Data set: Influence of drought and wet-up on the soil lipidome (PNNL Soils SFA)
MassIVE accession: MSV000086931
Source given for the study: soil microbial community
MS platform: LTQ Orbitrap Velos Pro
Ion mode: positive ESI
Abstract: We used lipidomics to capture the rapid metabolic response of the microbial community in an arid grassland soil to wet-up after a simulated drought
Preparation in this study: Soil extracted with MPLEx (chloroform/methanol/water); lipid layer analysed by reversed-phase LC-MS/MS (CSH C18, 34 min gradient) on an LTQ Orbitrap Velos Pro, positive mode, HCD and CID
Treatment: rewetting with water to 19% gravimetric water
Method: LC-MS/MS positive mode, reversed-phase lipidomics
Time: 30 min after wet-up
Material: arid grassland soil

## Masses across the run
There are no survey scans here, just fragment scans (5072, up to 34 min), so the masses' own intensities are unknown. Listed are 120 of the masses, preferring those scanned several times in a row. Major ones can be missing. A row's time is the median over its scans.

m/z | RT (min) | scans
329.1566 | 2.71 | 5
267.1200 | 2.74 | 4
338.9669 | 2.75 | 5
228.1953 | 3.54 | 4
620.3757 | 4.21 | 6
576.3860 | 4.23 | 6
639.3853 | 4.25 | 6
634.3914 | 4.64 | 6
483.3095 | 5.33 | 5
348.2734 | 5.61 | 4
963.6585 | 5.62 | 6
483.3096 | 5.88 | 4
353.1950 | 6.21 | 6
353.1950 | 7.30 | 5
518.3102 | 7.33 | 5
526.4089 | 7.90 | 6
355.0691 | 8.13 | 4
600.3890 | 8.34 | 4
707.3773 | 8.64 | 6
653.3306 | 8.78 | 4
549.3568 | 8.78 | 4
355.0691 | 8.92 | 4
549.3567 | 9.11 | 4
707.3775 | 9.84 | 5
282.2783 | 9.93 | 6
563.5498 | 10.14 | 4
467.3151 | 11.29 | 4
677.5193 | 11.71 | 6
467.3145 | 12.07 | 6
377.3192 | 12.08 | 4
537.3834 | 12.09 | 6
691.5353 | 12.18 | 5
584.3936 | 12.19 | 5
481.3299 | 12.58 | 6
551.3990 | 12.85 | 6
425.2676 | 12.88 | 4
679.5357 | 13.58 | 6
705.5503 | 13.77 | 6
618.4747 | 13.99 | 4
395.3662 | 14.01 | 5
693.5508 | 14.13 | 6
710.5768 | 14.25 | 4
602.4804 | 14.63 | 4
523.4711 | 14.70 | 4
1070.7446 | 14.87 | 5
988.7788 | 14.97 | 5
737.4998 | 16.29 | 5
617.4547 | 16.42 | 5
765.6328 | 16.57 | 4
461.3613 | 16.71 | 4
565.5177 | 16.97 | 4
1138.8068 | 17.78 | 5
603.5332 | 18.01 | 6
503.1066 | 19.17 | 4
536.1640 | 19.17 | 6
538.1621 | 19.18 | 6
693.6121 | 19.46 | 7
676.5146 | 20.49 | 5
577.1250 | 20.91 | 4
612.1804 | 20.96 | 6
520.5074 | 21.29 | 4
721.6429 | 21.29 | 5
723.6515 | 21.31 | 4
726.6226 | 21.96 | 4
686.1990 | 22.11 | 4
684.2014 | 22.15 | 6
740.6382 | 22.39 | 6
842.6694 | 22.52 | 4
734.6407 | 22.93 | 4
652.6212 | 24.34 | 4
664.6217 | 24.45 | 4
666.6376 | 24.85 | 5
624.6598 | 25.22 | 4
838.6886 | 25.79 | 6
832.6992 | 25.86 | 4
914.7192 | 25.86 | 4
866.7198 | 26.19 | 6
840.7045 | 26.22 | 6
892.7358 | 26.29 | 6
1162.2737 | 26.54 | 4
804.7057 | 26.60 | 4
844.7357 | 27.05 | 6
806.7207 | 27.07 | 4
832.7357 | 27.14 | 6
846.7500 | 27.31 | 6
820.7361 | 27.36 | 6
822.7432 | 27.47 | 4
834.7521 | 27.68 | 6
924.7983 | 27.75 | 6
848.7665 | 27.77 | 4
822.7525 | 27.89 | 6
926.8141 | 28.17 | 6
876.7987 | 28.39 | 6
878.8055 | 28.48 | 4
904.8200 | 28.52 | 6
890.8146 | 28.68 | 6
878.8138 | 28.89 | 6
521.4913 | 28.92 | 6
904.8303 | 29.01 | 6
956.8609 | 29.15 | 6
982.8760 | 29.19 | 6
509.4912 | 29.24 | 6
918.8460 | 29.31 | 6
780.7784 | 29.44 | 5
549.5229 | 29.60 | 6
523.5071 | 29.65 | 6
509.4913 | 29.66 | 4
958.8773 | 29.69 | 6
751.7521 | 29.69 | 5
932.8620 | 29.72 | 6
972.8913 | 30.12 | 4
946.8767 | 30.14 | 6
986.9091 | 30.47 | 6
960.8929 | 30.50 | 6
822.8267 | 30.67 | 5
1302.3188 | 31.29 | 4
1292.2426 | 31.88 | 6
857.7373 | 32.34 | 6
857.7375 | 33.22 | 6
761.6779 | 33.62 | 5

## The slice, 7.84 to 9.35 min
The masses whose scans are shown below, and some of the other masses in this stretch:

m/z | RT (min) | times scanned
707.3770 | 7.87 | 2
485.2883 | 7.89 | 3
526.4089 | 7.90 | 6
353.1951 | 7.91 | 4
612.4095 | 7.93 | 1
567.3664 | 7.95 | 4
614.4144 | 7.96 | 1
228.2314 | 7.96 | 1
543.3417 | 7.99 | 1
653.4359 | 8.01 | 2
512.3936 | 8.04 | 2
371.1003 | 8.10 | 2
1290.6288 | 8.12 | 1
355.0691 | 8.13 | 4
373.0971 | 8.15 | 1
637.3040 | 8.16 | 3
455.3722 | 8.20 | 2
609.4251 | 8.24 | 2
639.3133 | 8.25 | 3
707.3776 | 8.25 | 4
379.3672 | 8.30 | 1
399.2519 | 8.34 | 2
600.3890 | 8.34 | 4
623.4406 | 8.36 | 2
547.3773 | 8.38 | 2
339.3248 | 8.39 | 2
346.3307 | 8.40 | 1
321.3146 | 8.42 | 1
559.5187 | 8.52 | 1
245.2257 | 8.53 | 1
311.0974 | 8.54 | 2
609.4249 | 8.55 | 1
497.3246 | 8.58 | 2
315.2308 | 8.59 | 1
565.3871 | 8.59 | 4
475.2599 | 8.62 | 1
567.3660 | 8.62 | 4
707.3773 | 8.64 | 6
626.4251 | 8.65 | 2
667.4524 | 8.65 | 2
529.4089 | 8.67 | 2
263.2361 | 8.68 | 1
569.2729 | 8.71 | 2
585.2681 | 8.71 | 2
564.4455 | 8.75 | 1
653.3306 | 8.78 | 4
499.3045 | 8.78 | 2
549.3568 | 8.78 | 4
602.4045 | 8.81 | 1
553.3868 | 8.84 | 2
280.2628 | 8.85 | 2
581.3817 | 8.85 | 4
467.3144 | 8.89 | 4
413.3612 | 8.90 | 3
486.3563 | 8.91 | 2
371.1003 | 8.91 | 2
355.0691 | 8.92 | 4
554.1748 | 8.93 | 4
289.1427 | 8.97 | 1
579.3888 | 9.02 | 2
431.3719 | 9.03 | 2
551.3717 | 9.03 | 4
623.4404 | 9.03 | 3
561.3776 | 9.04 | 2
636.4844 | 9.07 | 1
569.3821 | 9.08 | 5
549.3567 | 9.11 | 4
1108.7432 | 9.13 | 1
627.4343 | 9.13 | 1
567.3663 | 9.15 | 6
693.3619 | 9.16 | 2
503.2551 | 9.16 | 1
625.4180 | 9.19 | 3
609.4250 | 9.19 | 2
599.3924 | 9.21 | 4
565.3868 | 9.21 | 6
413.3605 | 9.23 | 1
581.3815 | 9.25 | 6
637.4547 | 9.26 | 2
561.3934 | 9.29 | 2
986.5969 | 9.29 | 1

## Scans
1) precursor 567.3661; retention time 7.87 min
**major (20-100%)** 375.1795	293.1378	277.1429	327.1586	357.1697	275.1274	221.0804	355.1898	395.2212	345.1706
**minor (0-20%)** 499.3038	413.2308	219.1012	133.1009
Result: Mass differences fit C5H8 to 499.3038. Fragment formulas: 375.1795 C21H27O6+, 357.1697 C21H25O5+, 327.1586 C20H23O4+, 293.1378 C16H21O5+, 277.1429 C16H21O4+, 275.1274 C16H19O4+. Ion C35H51O6+, likely [M+H]+ of C35H50O6; structure open.

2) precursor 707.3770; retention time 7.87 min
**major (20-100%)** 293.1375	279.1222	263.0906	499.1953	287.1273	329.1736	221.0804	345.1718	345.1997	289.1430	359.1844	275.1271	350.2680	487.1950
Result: Unknown.

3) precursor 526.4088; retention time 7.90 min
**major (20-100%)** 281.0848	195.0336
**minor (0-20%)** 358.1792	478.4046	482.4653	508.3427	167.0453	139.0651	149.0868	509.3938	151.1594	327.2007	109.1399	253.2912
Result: The ion is C30H56NO6+. A better scan would help confirm this.

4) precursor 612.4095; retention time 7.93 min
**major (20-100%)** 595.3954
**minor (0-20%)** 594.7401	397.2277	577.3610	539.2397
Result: The ion is C33H58NO9+. A better scan would help confirm this. Some main peaks are unassigned, so the spectrum may be mixed.

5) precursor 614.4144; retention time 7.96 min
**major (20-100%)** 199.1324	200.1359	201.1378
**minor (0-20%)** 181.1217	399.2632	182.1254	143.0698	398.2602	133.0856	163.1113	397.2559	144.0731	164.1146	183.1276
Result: Low-mass fragments fit 143.0698 C7H11O3+, 133.0856 C6H13O3+.

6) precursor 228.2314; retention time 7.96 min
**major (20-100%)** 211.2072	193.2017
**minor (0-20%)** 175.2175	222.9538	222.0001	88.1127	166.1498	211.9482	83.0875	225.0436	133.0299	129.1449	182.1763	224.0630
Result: Tentative composition C14H30NO+. Some main peaks are unassigned, so the spectrum may be mixed.

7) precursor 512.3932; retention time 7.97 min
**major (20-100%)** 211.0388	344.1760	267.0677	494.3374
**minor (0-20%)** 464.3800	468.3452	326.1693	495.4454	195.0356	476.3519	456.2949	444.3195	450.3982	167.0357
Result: Tentative composition C29H54NO6+. A better scan would help confirm this.

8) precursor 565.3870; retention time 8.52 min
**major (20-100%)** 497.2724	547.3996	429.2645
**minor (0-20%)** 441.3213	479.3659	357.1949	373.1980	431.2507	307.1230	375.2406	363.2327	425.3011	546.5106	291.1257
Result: Tentative composition C36H53O5+. A better scan would help confirm this. Some main peaks are unassigned, so the spectrum may be mixed.

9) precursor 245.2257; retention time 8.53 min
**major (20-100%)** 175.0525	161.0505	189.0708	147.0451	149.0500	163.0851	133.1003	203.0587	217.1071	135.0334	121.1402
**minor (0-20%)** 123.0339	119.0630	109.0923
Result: The ion is C18H29+. A better scan would help confirm this. Some main peaks are unassigned, so the spectrum may be mixed.

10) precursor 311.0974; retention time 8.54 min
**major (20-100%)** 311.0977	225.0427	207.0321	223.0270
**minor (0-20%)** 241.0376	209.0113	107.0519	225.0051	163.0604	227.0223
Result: Likely siloxane background ion.

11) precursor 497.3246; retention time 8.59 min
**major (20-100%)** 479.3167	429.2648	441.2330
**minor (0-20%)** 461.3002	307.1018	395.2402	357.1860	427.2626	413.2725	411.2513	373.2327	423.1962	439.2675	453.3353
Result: Tentative composition C31H45O5+.

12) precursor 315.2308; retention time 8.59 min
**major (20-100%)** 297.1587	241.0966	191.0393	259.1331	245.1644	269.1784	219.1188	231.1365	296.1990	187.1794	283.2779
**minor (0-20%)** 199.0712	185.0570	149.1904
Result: Tentative composition C21H31O2+. Some main peaks are unassigned, so the spectrum may be mixed.

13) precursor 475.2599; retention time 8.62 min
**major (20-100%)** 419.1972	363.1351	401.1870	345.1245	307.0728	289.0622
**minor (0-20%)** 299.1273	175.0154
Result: Mass differences fit C4H8 to 419.1972. Ranked ion formulas (unconfirmed): C27H40O5P+, score 0.40.

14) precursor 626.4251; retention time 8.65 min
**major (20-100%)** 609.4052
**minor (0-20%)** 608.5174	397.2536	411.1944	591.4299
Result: The ion is C34H60NO9+. A better scan would help confirm this.

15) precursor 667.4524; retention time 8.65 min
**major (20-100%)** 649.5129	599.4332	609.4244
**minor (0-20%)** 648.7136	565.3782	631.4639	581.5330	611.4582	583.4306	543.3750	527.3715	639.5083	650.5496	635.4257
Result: Tentative composition C36H63N2O9+. Another ion of the same compound would help confirm this. Some main peaks are unassigned, so the spectrum may be mixed.

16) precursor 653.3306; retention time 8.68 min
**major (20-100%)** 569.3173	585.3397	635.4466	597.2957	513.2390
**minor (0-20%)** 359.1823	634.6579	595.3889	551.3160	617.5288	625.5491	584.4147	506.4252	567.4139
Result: Tentative composition C33H50N4NaO6S+. A better scan would help confirm this.
Structure candidates for C33H50N4O6S [M+Na]+, most likely first: Remikiren, CC(C)(C)S(=O)(=O)CC(Cc1ccccc1)C(=O)NC(Cc1cnc[nH]1)C(=O)NC(CC1CCCCC1)C(O)C(O)C1CC1 25%; something else 75%

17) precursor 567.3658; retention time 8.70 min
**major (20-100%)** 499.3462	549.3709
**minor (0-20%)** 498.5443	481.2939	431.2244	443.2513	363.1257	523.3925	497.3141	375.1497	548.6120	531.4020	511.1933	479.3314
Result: Tentative composition C35H51O6+. A better scan would help confirm this.

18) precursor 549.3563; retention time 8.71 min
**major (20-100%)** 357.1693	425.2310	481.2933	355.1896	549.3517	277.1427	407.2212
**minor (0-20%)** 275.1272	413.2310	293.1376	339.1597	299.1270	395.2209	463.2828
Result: Mass differences fit C5H8 to 481.2933. Tentative composition C36H45N4O+. A better scan would help confirm this.

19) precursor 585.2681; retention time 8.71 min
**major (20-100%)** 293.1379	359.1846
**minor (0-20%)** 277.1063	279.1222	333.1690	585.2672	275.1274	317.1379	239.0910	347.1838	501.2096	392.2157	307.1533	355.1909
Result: Possibly a dimer of the ion at 293.1379. Ranked ion formulas (unconfirmed): C32H41O10+, score 0.89. If C32H41O10+: fragments: 359.1846 C21H27O5+, 293.1379 C16H21O5+, 277.1063 C15H17O5+.

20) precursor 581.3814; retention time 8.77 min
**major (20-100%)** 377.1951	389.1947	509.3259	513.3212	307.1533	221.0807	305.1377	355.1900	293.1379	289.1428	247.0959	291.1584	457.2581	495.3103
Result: Ranked ion formulas (unconfirmed): C36H53O6+, score 0.78.

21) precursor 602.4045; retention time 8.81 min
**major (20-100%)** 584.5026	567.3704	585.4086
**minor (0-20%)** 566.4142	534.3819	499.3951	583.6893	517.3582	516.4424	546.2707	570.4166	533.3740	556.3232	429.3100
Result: Tentative composition C35H56NO7+. Another ion of the same compound would help confirm this. Some main peaks are unassigned, so the spectrum may be mixed.

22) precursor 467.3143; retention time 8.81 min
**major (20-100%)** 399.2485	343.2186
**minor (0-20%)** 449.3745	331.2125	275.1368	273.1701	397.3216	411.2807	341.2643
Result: The ion is C30H43O4+. A better scan would help confirm this. Some main peaks are unassigned, so the spectrum may be mixed.

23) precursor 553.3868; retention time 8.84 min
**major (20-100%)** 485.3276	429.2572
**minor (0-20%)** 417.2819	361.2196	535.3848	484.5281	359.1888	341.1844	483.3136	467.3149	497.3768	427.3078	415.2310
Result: The ion is C35H53O5+. A better scan would help confirm this.

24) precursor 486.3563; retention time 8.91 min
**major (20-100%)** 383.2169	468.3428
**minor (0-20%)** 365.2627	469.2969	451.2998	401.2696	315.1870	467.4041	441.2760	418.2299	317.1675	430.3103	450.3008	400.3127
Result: Tentative composition C30H48NO4+. A better scan would help confirm this. Some main peaks are unassigned, so the spectrum may be mixed.

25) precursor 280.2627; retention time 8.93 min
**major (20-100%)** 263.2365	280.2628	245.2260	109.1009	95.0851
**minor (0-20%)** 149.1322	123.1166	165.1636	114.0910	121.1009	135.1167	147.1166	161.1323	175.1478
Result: Mass differences fit NH3 to 263.2365, H2O + NH3 to 245.2260. Tentatively the lipid FA 18:2 amide (C18H33NO, [M+H]+).

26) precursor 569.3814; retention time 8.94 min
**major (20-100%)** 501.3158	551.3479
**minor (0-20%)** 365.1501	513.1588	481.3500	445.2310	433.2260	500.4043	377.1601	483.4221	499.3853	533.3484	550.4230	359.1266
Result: The ion is C35H53O6+. A better scan would help confirm this. Some main peaks are unassigned, so the spectrum may be mixed.

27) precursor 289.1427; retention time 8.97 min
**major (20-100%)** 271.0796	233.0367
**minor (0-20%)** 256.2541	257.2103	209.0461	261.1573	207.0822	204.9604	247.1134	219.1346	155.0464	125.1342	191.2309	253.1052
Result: The ion is C17H21O4+. A better scan would help confirm this. Some main peaks are unassigned, so the spectrum may be mixed.

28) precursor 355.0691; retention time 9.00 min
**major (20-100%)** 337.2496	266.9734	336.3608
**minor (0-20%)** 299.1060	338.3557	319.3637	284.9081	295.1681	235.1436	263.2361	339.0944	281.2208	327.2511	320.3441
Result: Likely siloxane background ion. A better scan would help confirm this.

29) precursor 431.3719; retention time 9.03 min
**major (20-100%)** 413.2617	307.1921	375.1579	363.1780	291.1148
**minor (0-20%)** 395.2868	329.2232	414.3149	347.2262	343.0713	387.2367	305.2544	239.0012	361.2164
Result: Tentative composition C25H51O5+. Another ion of the same compound would help confirm this. Some main peaks are unassigned, so the spectrum may be mixed.

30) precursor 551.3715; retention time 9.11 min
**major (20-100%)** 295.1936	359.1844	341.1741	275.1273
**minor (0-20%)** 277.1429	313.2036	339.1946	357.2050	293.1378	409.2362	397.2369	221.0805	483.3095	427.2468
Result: Tentative composition C35H51O5+.
Structure candidates for C35H50O5 [M+H]+, most likely first: CC(C)=CCCC(C)=CCC12CC3C(C4OC4(C)C)C(CC=C(C)C)(C1=O)C(=O)C(C(=O)C(C)C)(C2=O)C3(C)C 28%; something else 72%

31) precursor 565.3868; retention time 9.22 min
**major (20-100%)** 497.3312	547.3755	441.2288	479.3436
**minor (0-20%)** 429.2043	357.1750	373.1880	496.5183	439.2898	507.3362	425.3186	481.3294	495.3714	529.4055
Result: Mass differences fit H2O to 547.3755. Tentative composition C36H53O5+. A better scan would help confirm this. Some main peaks are unassigned, so the spectrum may be mixed.

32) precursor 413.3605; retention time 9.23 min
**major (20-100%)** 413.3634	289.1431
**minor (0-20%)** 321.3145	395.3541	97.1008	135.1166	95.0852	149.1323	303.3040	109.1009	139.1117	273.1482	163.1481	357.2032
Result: The ion is C25H49O4+.

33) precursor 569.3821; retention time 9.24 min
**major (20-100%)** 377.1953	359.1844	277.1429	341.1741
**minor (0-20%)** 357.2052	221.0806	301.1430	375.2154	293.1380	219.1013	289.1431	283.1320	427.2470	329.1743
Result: Ion C35H53O6+, likely [M+H]+ of C35H52O6; structure open.

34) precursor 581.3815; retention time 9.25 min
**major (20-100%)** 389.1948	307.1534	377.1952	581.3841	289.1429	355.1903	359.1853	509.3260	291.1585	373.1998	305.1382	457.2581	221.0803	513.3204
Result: Assigned ions: 389.1948 C22H29O6+, 377.1952 C21H29O6+, 307.1534 C17H23O5+, 289.1429 C17H21O4+. Tentative composition C36H53O6+.

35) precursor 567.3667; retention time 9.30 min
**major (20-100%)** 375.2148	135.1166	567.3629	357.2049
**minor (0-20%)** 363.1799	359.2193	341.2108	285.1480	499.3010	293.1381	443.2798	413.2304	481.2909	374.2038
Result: Fragments: 375.2148 C22H31O5+, 363.1799 C20H27O6+, 357.2049 C22H29O4+, 135.1166 C10H15+. Tentative composition C35H51O6+.

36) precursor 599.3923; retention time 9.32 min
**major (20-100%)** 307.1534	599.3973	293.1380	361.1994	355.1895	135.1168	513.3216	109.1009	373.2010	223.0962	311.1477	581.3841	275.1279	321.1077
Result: Low-mass fragments fit 135.1168 C10H15+, 109.1009 C8H13+.

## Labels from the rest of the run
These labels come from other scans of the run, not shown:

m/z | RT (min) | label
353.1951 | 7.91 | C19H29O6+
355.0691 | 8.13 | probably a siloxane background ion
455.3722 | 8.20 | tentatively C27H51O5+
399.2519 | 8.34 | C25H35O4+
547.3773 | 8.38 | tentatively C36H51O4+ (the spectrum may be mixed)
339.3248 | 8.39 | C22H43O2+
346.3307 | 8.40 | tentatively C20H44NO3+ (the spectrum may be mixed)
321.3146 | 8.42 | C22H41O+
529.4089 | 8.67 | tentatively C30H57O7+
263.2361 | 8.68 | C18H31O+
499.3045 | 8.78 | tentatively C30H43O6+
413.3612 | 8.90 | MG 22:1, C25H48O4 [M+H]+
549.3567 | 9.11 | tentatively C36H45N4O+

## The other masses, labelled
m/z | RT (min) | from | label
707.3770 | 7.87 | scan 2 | unknown
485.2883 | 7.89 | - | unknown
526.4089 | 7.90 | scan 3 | probably C30H56NO6+
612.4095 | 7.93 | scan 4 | probably C33H58NO9+ (the spectrum may be mixed)
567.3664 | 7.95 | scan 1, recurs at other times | probably C35H50O6 [M+H]+ (perhaps background, or a peak's tail)
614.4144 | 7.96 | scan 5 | unknown
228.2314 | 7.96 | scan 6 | tentatively C14H30NO+ (the spectrum may be mixed)
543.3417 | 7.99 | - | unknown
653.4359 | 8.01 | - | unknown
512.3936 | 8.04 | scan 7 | tentatively C29H54NO6+
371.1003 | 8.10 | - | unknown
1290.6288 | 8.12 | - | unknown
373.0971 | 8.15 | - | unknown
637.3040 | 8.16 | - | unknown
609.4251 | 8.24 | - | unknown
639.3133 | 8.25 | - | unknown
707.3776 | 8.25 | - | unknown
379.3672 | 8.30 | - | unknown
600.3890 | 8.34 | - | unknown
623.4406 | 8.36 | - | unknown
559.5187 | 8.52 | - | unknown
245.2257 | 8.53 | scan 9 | probably C18H29+ (the spectrum may be mixed)
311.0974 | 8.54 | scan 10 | probably a siloxane background ion
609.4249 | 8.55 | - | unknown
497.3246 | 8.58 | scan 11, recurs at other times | tentatively C31H45O5+ (perhaps background, or a peak's tail)
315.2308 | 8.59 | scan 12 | tentatively C21H31O2+ (the spectrum may be mixed)
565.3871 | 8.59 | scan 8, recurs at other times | tentatively C36H53O5+ (the spectrum may be mixed) (perhaps background, or a peak's tail)
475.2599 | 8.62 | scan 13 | unknown
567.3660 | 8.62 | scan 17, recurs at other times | tentatively C35H51O6+ (perhaps background, or a peak's tail)
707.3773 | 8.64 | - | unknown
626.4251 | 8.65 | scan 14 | probably C34H60NO9+
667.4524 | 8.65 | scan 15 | tentatively C36H63N2O9+ (the spectrum may be mixed)
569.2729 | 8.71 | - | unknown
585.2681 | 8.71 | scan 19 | unknown
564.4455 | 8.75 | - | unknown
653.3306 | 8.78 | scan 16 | tentatively C33H50N4NaO6S+
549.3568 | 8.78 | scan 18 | tentatively C36H45N4O+
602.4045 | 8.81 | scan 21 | tentatively C35H56NO7+ (the spectrum may be mixed)
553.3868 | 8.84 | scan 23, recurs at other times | probably C35H53O5+ (perhaps background, or a peak's tail)
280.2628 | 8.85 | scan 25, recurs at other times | tentatively FA 18:2 amide, C18H33NO [M+H]+ (perhaps background, or a peak's tail)
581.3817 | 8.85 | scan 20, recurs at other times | unknown (perhaps background, or a peak's tail)
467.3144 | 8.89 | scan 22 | probably C30H43O4+ (the spectrum may be mixed)
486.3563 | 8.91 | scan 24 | tentatively C30H48NO4+ (the spectrum may be mixed)
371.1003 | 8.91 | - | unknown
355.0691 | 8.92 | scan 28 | probably a siloxane background ion
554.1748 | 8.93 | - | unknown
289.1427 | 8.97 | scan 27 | probably C17H21O4+ (the spectrum may be mixed)
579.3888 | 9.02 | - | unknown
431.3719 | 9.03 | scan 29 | tentatively C25H51O5+ (the spectrum may be mixed)
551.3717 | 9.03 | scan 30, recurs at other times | tentatively C35H51O5+ (perhaps background, or a peak's tail)
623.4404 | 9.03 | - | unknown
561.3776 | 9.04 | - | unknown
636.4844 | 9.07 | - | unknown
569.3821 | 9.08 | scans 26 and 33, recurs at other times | probably C35H52O6 [M+H]+ (perhaps background, or a peak's tail)
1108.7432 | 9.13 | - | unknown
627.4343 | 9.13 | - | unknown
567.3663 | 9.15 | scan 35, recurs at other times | tentatively C35H51O6+ (perhaps background, or a peak's tail)
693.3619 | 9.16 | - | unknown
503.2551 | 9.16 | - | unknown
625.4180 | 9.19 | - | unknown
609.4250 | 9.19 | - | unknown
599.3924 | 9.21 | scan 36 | unknown
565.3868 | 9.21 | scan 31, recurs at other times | tentatively C36H53O5+ (the spectrum may be mixed) (perhaps background, or a peak's tail)
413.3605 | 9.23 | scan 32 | C25H49O4+
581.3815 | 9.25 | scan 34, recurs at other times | tentatively C36H53O6+ (perhaps background, or a peak's tail)
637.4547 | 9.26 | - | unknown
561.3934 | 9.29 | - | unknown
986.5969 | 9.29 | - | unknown